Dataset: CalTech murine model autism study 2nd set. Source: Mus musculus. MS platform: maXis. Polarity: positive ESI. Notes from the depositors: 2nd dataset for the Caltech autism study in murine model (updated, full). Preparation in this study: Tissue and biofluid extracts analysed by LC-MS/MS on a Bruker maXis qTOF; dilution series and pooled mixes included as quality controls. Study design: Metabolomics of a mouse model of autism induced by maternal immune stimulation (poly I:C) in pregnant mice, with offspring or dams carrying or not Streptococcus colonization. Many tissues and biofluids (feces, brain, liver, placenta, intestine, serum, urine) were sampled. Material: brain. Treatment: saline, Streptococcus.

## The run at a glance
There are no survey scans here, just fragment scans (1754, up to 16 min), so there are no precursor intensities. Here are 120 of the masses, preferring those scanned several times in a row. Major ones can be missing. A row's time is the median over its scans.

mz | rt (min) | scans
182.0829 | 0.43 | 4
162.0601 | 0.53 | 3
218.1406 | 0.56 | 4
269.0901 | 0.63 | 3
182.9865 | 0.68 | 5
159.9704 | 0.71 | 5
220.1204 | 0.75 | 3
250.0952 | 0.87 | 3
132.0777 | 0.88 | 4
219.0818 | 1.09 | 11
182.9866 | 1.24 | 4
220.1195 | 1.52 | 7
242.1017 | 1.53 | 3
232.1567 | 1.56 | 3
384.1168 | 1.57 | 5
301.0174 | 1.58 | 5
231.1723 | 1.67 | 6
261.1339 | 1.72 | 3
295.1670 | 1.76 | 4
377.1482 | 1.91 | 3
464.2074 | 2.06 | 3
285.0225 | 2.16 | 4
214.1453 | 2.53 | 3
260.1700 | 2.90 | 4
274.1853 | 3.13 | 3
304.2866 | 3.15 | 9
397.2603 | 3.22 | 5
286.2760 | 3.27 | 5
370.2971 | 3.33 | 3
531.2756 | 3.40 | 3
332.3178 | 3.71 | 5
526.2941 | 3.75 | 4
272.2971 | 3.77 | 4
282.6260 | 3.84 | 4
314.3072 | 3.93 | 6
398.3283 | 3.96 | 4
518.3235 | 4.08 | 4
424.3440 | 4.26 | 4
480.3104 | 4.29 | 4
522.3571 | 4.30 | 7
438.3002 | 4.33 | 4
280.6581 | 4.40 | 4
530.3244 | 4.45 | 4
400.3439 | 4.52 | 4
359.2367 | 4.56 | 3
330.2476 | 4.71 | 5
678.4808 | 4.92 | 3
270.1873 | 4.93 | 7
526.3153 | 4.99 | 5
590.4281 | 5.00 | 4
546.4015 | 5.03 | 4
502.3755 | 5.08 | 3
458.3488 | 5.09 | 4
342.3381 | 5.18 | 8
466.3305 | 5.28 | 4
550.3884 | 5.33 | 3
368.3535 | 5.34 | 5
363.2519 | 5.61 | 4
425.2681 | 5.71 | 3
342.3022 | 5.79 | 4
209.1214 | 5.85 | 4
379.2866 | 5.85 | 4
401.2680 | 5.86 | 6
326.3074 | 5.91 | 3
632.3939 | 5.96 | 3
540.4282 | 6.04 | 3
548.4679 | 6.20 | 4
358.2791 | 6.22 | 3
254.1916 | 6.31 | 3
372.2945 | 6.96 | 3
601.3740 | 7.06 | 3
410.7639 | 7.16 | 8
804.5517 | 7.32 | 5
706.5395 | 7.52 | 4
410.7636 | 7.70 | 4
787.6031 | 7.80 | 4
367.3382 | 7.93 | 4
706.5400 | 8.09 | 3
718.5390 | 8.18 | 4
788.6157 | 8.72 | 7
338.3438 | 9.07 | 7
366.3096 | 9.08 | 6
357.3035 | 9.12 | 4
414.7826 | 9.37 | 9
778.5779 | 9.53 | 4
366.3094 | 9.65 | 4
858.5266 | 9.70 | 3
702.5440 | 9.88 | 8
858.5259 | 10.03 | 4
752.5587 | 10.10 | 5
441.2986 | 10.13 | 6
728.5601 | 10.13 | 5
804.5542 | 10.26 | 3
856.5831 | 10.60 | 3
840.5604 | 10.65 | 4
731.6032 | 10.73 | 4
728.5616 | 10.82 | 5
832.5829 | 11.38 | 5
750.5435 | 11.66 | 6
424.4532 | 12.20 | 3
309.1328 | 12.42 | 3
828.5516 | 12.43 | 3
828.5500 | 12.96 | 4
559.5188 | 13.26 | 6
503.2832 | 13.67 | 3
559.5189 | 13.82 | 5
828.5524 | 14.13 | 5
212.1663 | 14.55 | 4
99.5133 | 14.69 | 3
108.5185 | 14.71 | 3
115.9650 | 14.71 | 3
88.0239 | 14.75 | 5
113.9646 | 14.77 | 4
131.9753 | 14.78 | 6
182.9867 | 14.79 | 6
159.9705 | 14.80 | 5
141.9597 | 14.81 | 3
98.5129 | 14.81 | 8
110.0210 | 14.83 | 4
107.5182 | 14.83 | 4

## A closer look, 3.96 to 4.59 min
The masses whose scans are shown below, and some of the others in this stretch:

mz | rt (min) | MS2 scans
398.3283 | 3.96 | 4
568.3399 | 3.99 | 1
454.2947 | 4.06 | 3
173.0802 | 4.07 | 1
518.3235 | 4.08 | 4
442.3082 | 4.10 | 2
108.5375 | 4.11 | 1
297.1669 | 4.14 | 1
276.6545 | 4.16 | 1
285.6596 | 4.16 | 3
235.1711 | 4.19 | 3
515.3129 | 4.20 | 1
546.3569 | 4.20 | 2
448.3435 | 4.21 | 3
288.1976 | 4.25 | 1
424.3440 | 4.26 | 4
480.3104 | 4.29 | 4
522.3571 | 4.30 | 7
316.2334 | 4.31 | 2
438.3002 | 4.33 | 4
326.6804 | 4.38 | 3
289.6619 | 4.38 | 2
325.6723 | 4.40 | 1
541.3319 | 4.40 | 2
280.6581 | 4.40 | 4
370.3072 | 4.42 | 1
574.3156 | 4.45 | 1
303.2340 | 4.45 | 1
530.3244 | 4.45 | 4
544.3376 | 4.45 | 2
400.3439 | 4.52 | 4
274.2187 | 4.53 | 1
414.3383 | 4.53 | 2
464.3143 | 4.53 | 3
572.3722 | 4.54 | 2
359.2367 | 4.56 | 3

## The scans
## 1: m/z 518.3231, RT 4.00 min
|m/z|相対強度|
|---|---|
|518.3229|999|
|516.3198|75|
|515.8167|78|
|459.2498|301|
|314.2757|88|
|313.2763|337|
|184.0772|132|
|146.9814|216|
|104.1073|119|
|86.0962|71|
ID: Likely the lipid LPC 16:0 (C24H50NO7P, [M+Na]+). (p = 0.80).
Peaks:
459.2498 C21H41NaO7P+ loss of C3H9N
313.2763 C19H37O3+
184.0772 C12H10NO+
146.9814 C2H5NaO4P+
104.1073 C5H14NO+
86.0962 C5H12N+

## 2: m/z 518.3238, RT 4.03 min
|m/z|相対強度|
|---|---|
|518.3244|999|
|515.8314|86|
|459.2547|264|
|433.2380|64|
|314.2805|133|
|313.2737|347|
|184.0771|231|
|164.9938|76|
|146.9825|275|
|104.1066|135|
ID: Tentatively the lipid LPC 16:0 (C24H50NO7P, [M+Na]+). (p = 0.58).
Peaks:
518.3244 precursor
459.2547 C21H41NaO7P+ loss of C3H9N
433.2380 C19H39NaO7P+ loss of C5H11N
313.2737 C19H37O3+
184.0771 C12H10NO+
164.9938 C2H7NaO5P+
146.9825 C2H5NaO4P+
104.1066 C5H14NO+

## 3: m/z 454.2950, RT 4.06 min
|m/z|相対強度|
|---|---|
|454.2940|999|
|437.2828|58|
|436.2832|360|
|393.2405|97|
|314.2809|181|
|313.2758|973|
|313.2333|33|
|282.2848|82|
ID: LPE 16:0, C21H44NO7P, [M+H]+; lysophosphatidylethanolamine by its class-specific fragments.
Peaks:
454.2940 precursor
436.2832 C21H43NO6P+ loss of H2O
393.2405 C19H38O6P+ loss of C2H7NO
313.2758 C19H37O3+ loss of C2H8NO4P

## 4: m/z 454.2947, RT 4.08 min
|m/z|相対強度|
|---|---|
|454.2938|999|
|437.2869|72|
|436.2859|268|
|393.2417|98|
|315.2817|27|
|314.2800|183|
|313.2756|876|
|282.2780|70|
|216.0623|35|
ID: Fragments are those of a lysophosphatidylethanolamine. Mass fits LPE 16:0, C21H44NO7P, as [M+H]+.
Peaks:
454.2938 precursor
436.2859 C21H43NO6P+ loss of H2O
393.2417 C19H38O6P+ loss of C2H7NO
313.2756 C19H37O3+ loss of C2H8NO4P
282.2780 C18H36NO+ loss of C3H9O6P

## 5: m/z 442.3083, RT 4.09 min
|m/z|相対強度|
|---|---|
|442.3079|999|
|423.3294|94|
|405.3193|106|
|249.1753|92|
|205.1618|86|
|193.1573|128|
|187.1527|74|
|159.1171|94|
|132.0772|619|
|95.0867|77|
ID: Ion formula probably C26H40N3O3+. (p = 0.53).
Peaks:
442.3079 precursor
205.1618 C14H21O+
193.1573 C8H21N2O3+
159.1171 C12H15+
132.0772 C4H10N3O2+
95.0867 C7H11+
Ranked candidates for C26H39N3O3 [M+H]+:
CCC=CCC=CCC=CCC=CCC=CCC=CCCC(=O)N(CC(=O)O)C(N)=NC 0.08
CC1(O)CCC2(C)C(CCC3C2CCC2(C)C(C(=O)Cn4cc(C(N)=O)cn4)CCC32)C1 0.04
none of these 0.88

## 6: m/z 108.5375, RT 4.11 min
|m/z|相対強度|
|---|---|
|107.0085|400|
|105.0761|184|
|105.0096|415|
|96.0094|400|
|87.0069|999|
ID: No annotation.

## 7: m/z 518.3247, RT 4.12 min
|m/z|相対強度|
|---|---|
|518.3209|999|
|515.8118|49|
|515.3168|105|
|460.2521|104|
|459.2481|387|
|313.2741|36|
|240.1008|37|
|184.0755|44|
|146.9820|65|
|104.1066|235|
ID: Likely the lipid LPC 16:0 (C24H50NO7P, [M+Na]+). (p = 0.84).
Peaks:
518.3209 precursor
459.2481 C21H41NaO7P+ loss of C3H9N
313.2741 C19H37O3+
146.9820 C2H5NaO4P+
104.1066 C5H14NO+

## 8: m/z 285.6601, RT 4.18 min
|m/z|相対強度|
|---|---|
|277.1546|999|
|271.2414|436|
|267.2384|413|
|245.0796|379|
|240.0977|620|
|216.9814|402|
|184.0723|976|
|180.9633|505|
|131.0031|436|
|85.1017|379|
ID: Fragments with one fitting formula: 85.1017 C6H13+.

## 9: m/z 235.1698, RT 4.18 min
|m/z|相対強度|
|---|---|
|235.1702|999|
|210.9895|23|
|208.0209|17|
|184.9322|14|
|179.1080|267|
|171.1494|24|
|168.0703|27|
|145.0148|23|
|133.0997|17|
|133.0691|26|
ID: Ion formula probably C15H23O2+. (p = 0.65).
Peaks:
235.1702 precursor
179.1080 C11H15O2+ loss of C4H8

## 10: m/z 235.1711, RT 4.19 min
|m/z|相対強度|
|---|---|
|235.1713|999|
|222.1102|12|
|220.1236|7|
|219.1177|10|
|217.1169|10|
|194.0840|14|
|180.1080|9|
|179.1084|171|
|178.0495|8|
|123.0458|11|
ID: Tentatively 3,5-Ditert-butyl-4-hydroxybenzaldehyde, CC(C)(C)c1cc(C=O)cc(C(C)(C)C)c1O (C15H22O2, [M+H]+). A better scan would help confirm this. (p = 0.68).
Peaks:
235.1713 precursor
179.1084 C11H15O2+ loss of C4H8
123.0458 C7H7O2+ loss of C8H16
Ranked candidates for C15H22O2 [M+H]+:
3,5-Ditert-butyl-4-hydroxybenzaldehyde, CC(C)(C)c1cc(C=O)cc(C(C)(C)C)c1O 0.68
3,5-Di-tert-butylsalicylaldehyde, CC(C)(C)c1cc(C=O)c(O)c(C(C)(C)C)c1 0.14
3,5-Di-tert-butylbenzoic acid, CC(C)(C)c1cc(C(=O)O)cc(C(C)(C)C)c1 0.04
none of these 0.14

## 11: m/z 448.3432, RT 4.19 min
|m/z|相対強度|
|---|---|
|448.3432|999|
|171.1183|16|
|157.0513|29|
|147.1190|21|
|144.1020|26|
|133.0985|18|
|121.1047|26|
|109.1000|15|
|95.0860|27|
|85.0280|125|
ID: The ion is C27H46NO4+. (p = 0.96). Class: Fatty Acyls.
Peaks:
448.3432 precursor
171.1183 C13H15+
157.0513 C7H9O4+
147.1190 C11H15+
144.1020 C7H14NO2+
95.0860 C7H11+
85.0280 C4H5O2+

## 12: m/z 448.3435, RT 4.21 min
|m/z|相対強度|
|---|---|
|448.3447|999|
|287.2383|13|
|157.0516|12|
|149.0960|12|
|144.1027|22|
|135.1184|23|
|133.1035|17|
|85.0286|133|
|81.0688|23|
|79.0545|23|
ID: The ion is C27H46NO4+. (p = 0.99). Class: Fatty Acyls.
Peaks:
448.3447 precursor
287.2383 C20H31O+ loss of C7H15NO3
157.0516 C7H9O4+
149.0960 C10H13O+
144.1027 C7H14NO2+
135.1184 C10H15+
133.1035 C10H13+
85.0286 C4H5O2+
81.0688 C6H9+
79.0545 C6H7+

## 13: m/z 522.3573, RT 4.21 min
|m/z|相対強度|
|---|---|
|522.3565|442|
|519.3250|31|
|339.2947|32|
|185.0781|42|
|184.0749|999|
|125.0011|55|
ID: Level 3: LPC 18:1 | C26H52NO7P | [M+H]+.
Peaks:
522.3565 precursor
125.0011 C2H6O4P+

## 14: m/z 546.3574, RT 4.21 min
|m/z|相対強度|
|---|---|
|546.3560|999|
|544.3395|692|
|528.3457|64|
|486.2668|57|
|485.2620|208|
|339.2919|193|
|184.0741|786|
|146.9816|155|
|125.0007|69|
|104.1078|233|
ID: Ion C28H53NO7P+, likely [M+H]+ of C28H52NO7P; structure open. (p = 0.90). Class: Glycerophospholipids.
Peaks:
546.3560 precursor
528.3457 C28H51NO6P+ loss of H2O
339.2919 C21H39O3+
184.0741 C5H15NO4P+
125.0007 C2H6O4P+
104.1078 C5H14NO+

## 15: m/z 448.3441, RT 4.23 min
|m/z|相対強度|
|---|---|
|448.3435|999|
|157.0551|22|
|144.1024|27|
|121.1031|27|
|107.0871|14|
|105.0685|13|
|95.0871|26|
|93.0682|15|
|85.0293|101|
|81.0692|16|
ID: C27H45NO4, [M+H]+: CAR 20:4 or an isomer (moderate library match). Class: acylcarnitine.
Peaks:
448.3435 precursor
144.1024 C7H14NO2+
121.1031 C9H13+
107.0871 C8H11+
95.0871 C7H11+
85.0293 C4H5O2+
81.0692 C6H9+

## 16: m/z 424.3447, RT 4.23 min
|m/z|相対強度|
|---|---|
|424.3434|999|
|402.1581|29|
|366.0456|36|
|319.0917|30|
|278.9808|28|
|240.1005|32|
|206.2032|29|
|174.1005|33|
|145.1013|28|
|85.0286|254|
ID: The ion is C25H46NO4+. (p = 0.92). Class: Fatty Acyls. A better scan would help confirm this.
Peaks:
424.3434 precursor
145.1013 C11H13+
85.0286 C4H5O2+

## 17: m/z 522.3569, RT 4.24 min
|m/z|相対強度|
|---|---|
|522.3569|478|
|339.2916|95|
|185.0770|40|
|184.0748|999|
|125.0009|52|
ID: The ion is C26H53NO7P+. (p = 1.00). Class: Glycerophospholipids.
Peaks:
522.3569 precursor
339.2916 C21H39O3+ loss of C5H14NO4P
184.0748 C5H15NO4P+
125.0009 C2H6O4P+

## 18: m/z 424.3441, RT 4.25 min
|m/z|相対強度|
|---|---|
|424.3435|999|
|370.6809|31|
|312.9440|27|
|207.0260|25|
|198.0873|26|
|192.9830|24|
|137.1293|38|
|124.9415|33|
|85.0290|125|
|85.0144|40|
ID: The ion is C25H46NO4+. A better scan would help confirm this.

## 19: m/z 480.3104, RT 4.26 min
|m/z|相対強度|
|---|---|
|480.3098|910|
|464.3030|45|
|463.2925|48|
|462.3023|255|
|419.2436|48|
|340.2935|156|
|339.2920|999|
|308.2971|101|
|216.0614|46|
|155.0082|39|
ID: LPE 18:1, C23H46NO7P, [M+H]+; lysophosphatidylethanolamine by its class-specific fragments.
Peaks:
480.3098 precursor
462.3023 C23H45NO6P+ loss of H2O
339.2920 C21H39O3+ loss of C2H8NO4P
308.2971 C20H38NO+ loss of C3H9O6P

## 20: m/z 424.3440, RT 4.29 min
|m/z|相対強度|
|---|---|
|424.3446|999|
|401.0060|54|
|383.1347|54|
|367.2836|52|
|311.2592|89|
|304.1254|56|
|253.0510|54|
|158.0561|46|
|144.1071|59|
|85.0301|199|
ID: The ion is C25H46NO4+. A better scan would help confirm this.

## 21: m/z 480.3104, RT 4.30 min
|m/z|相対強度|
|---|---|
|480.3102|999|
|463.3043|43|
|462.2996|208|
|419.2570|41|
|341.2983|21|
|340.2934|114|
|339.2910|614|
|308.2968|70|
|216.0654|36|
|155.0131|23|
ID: [M+H]+ of LPE 18:1, C23H46NO7P (rule-based lipid annotation). Double-bond position and branching are not determined.
Peaks:
480.3102 precursor
462.2996 C23H45NO6P+ loss of H2O
419.2570 C21H40O6P+ loss of C2H7NO
339.2910 C21H39O3+ loss of C2H8NO4P
308.2968 C20H38NO+ loss of C3H9O6P

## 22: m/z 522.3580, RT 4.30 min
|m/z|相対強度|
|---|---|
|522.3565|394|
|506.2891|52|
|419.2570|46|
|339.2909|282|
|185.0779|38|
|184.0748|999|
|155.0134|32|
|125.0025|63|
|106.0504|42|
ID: The ion is C26H53NO7P+. (p = 1.00). Class: Glycerophospholipids.
Peaks:
522.3565 precursor
419.2570 C21H40O6P+ loss of C5H13NO
339.2909 C21H39O3+ loss of C5H14NO4P
184.0748 C5H15NO4P+
106.0504 C3H8NO3+

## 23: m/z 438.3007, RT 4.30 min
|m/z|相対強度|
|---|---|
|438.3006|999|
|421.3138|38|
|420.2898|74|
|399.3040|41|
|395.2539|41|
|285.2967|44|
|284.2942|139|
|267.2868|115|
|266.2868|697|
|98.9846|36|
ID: Ion C21H45NO6P+, likely [M+H]+ of C21H44NO6P; structure open. (p = 0.92). Class: Glycerophospholipids.
Peaks:
438.3006 precursor
420.2898 C21H43NO5P+ loss of H2O
395.2539 C19H40O6P+ loss of C2H5N
284.2942 C18H38NO+ loss of C3H7O5P
266.2868 C18H36N+ loss of C3H9O6P
98.9846 H4O4P+

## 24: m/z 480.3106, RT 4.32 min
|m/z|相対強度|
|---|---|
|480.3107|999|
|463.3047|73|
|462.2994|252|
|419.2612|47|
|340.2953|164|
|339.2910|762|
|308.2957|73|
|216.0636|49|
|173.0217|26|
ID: lysophosphatidylethanolamine; LPE 18:1; C23H46NO7P; [M+H]+.
Peaks:
480.3107 precursor
462.2994 C23H45NO6P+ loss of H2O
419.2612 C21H40O6P+ loss of C2H7NO
339.2910 C21H39O3+ loss of C2H8NO4P
308.2957 C20H38NO+ loss of C3H9O6P
216.0636 C5H15NO6P+

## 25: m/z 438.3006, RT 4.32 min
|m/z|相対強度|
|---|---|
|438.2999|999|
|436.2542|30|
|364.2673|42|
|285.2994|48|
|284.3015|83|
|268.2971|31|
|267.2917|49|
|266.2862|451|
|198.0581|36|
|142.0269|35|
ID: Tentatively the lipid LPE O-16:1 (C21H44NO6P, [M+H]+). (p = 0.58).
Peaks:
438.2999 precursor
364.2673 C18H39NO4P+ loss of C3H6O2
266.2862 C18H36N+ loss of C3H9O6P
142.0269 C2H9NO4P+

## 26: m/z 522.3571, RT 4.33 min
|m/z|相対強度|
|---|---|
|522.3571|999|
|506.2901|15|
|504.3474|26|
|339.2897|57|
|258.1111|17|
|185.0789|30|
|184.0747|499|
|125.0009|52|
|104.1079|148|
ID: LPC 18:1, C26H52NO7P, [M+H]+; lysophosphatidylcholine by its class-specific fragments. Double-bond position and branching are not determined.
Peaks:
522.3571 precursor
504.3474 C26H51NO6P+ loss of H2O
339.2897 C21H39O3+ loss of C5H14NO4P
184.0747 C5H15NO4P+
125.0009 C2H6O4P+
104.1079 C5H14NO+

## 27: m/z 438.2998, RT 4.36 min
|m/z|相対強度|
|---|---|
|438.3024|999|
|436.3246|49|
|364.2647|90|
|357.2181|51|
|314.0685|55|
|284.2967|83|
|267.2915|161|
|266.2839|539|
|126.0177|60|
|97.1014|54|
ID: Tentatively the lipid LPE O-16:1 (C21H44NO6P, [M+H]+). (p = 0.56).
Peaks:
438.3024 precursor
364.2647 C18H39NO4P+ loss of C3H6O2
357.2181 C19H34O4P+
284.2967 C18H38NO+ loss of C3H7O5P
266.2839 C18H36N+ loss of C3H9O6P
126.0177 C5H4NO3+
97.1014 C7H13+

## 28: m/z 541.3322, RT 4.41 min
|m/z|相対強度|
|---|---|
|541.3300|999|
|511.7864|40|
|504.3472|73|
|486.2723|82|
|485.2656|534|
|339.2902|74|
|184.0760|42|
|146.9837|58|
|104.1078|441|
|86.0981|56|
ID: Fragments with one fitting formula: 104.1078 C5H14NO+, 86.0981 C5H12N+. Commonly read as 104.1078 (choline), though other structures fit.

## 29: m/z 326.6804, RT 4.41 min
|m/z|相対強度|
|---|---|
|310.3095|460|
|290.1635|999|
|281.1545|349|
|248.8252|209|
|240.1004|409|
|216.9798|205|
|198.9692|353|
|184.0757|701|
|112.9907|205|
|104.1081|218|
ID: Fragments with one fitting formula: 104.1081 C5H14NO+. Commonly read as 104.1081 (choline), though other structures fit.

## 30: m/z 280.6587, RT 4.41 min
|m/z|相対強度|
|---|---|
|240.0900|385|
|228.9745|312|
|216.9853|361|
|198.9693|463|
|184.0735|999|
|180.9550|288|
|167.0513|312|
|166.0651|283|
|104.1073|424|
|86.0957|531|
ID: Unknown.

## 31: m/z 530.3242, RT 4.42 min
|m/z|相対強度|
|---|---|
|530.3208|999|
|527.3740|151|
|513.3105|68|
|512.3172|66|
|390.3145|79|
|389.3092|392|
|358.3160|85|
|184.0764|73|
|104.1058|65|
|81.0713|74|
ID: Level 4: C27H49NO7P+.
Peaks:
512.3172 C27H47NO6P+ loss of H2O
389.3092 C25H41O3+ loss of C2H8NO4P
358.3160 C24H40NO+ loss of C3H9O6P
81.0713 C6H9+

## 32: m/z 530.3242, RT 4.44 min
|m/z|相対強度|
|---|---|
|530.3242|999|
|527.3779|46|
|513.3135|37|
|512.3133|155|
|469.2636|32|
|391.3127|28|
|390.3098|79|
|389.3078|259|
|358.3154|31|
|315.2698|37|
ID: [M+H]+ of LPE 22:4, C27H48NO7P. (p = 0.91).
Peaks:
530.3242 precursor
512.3133 C27H47NO6P+ loss of H2O
389.3078 C25H41O3+ loss of C2H8NO4P
358.3154 C24H40NO+ loss of C3H9O6P
315.2698 C22H35O+

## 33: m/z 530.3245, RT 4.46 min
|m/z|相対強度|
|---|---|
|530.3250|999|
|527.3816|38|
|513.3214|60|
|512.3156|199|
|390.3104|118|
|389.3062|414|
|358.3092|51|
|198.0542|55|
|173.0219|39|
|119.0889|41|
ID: [M+H]+ of LPE 22:4, C27H48NO7P. (p = 0.91).
Peaks:
530.3250 precursor
512.3156 C27H47NO6P+ loss of H2O
389.3062 C25H41O3+ loss of C2H8NO4P
173.0219 C3H10O6P+

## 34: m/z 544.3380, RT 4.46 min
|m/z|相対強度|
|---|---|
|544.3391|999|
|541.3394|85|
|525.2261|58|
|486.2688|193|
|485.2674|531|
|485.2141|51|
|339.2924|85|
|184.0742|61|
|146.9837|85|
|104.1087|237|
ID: Tentatively the lipid LPC 18:1 (C26H52NO7P, [M+Na]+). (p = 0.58).
Peaks:
544.3391 precursor
485.2674 C23H43NaO7P+ loss of C3H9N
104.1087 C5H14NO+

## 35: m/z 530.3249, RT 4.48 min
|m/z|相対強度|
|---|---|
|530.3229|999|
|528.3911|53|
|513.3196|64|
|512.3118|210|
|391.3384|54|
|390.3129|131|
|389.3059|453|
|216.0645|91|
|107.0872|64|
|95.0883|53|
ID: lysophosphatidylethanolamine; LPE 22:4; C27H48NO7P; [M+H]+.
Peaks:
530.3229 precursor
512.3118 C27H47NO6P+ loss of H2O
390.3129 C21H45NO3P+ loss of C6H4O4
389.3059 C25H41O3+ loss of C2H8NO4P
216.0645 C5H15NO6P+
107.0872 C8H11+

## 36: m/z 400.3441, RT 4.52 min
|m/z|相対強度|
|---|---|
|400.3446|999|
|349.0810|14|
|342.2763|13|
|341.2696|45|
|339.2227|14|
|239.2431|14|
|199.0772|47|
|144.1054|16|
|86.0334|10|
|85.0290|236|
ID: The ion is C23H46NO4+. (p = 1.00). Class: Fatty Acyls.
Peaks:
400.3446 precursor
341.2696 C20H37O4+ loss of C3H9N
85.0290 C4H5O2+

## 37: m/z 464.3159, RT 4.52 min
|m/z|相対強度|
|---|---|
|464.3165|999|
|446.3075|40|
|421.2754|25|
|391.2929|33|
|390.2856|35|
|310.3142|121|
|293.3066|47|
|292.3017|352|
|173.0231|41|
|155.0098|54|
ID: Ion C23H47NO6P+, likely [M+H]+ of C23H46NO6P; structure open. (p = 0.92). Class: Glycerophospholipids.
Peaks:
464.3165 precursor
446.3075 C23H45NO5P+ loss of H2O
421.2754 C21H42O6P+ loss of C2H5N
310.3142 C20H40NO+ loss of C3H7O5P
292.3017 C20H38N+ loss of C3H9O6P
155.0098 C3H8O5P+
Ranked candidates for C23H46NO6P [M+H]+:
CCCCCC=CCC=CCCCCCCCCNCCOP(=O)(O)OCC(O)CO (in silico) 0.14
none of these 0.86

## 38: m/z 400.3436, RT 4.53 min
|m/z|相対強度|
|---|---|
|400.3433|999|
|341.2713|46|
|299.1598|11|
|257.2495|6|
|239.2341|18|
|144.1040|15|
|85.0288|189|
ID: CAR 16:0, C23H45NO4, [M+H]+; acylcarnitine by its class-specific fragments.
Peaks:
400.3433 precursor
341.2713 C20H37O4+ loss of C3H9N
144.1040 C7H14NO2+
85.0288 C4H5O2+

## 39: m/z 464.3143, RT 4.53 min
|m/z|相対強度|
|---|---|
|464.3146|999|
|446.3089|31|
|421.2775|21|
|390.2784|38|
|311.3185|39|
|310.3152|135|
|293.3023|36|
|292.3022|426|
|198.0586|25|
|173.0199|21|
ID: Tentative: LPE O-18:2 (C23H46NO6P, [M+H]+). Class: ether lysophosphatidylethanolamine.
Peaks:
464.3146 precursor
446.3089 C23H45NO5P+ loss of H2O
390.2784 C20H41NO4P+ loss of C3H6O2
310.3152 C20H40NO+ loss of C3H7O5P
292.3022 C20H38N+ loss of C3H9O6P

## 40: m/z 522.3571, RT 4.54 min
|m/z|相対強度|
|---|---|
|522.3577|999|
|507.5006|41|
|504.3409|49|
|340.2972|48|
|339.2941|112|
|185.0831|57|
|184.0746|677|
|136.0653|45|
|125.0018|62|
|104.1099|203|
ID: The ion is C26H53NO7P+. (p = 0.98). Class: Glycerophospholipids.
Peaks:
522.3577 precursor
185.0831 C9H13O4+
184.0746 C5H15NO4P+
125.0018 C2H6O4P+

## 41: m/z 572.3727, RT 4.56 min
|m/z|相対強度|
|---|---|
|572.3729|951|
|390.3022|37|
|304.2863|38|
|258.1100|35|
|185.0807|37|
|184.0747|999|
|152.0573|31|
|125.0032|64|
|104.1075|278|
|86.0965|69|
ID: [M+H]+ of LPC 22:4, C30H54NO7P (rule-based lipid annotation).
Peaks:
572.3729 precursor
184.0747 C5H15NO4P+
104.1075 C5H14NO+
86.0965 C5H12N+

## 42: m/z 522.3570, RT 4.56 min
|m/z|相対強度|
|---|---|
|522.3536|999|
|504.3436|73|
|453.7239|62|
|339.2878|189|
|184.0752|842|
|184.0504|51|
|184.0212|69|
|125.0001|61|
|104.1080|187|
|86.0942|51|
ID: Level 3: LPC 18:1 | C26H52NO7P | [M+H]+.
Peaks:
522.3536 precursor
504.3436 C26H51NO6P+ loss of H2O
339.2878 C21H39O3+ loss of C5H14NO4P
125.0001 C2H6O4P+
104.1080 C5H14NO+

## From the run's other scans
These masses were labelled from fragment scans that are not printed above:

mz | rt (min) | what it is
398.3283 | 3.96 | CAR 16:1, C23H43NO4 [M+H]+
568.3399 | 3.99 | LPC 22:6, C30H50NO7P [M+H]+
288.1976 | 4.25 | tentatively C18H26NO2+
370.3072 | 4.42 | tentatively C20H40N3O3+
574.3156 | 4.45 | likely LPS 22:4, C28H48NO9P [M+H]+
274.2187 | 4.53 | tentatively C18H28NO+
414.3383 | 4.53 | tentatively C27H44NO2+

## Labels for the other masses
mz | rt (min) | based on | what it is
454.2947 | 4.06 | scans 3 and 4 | LPE 16:0, C21H44NO7P [M+H]+
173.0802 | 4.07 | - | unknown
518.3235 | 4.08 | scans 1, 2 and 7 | likely LPC 16:0, C24H50NO7P [M+Na]+
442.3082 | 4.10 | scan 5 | tentatively C26H40N3O3+
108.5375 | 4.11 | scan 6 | unknown
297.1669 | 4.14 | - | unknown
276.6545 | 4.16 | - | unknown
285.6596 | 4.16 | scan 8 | unknown
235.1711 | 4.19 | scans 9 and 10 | tentatively 3,5-Ditert-butyl-4-hydroxybenzaldehyde, C15H22O2 [M+H]+, usually a lab contaminant
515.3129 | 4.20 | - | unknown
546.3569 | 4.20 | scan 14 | probably C28H52NO7P [M+H]+
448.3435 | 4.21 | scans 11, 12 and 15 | tentatively CAR 20:4 or an isomer, C27H45NO4 [M+H]+
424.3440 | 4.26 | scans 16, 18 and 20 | probably C25H46NO4+
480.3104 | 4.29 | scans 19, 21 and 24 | LPE 18:1, C23H46NO7P [M+H]+
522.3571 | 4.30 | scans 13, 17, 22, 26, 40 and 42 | LPC 18:1, C26H52NO7P [M+H]+
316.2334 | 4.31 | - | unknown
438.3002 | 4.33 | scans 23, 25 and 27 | tentatively LPE O-16:1, C21H44NO6P [M+H]+
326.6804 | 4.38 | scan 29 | unknown
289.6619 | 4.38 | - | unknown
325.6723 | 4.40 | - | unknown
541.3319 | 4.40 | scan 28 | unknown
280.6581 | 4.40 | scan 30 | unknown
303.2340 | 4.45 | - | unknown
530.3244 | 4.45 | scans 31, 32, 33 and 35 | LPE 22:4, C27H48NO7P [M+H]+
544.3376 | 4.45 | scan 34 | tentatively LPC 18:1, C26H52NO7P [M+Na]+
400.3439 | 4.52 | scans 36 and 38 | CAR 16:0, C23H45NO4 [M+H]+
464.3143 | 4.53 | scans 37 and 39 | tentatively LPE O-18:2 or an isomer, C23H46NO6P [M+H]+
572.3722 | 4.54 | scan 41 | LPC 22:4, C30H54NO7P [M+H]+
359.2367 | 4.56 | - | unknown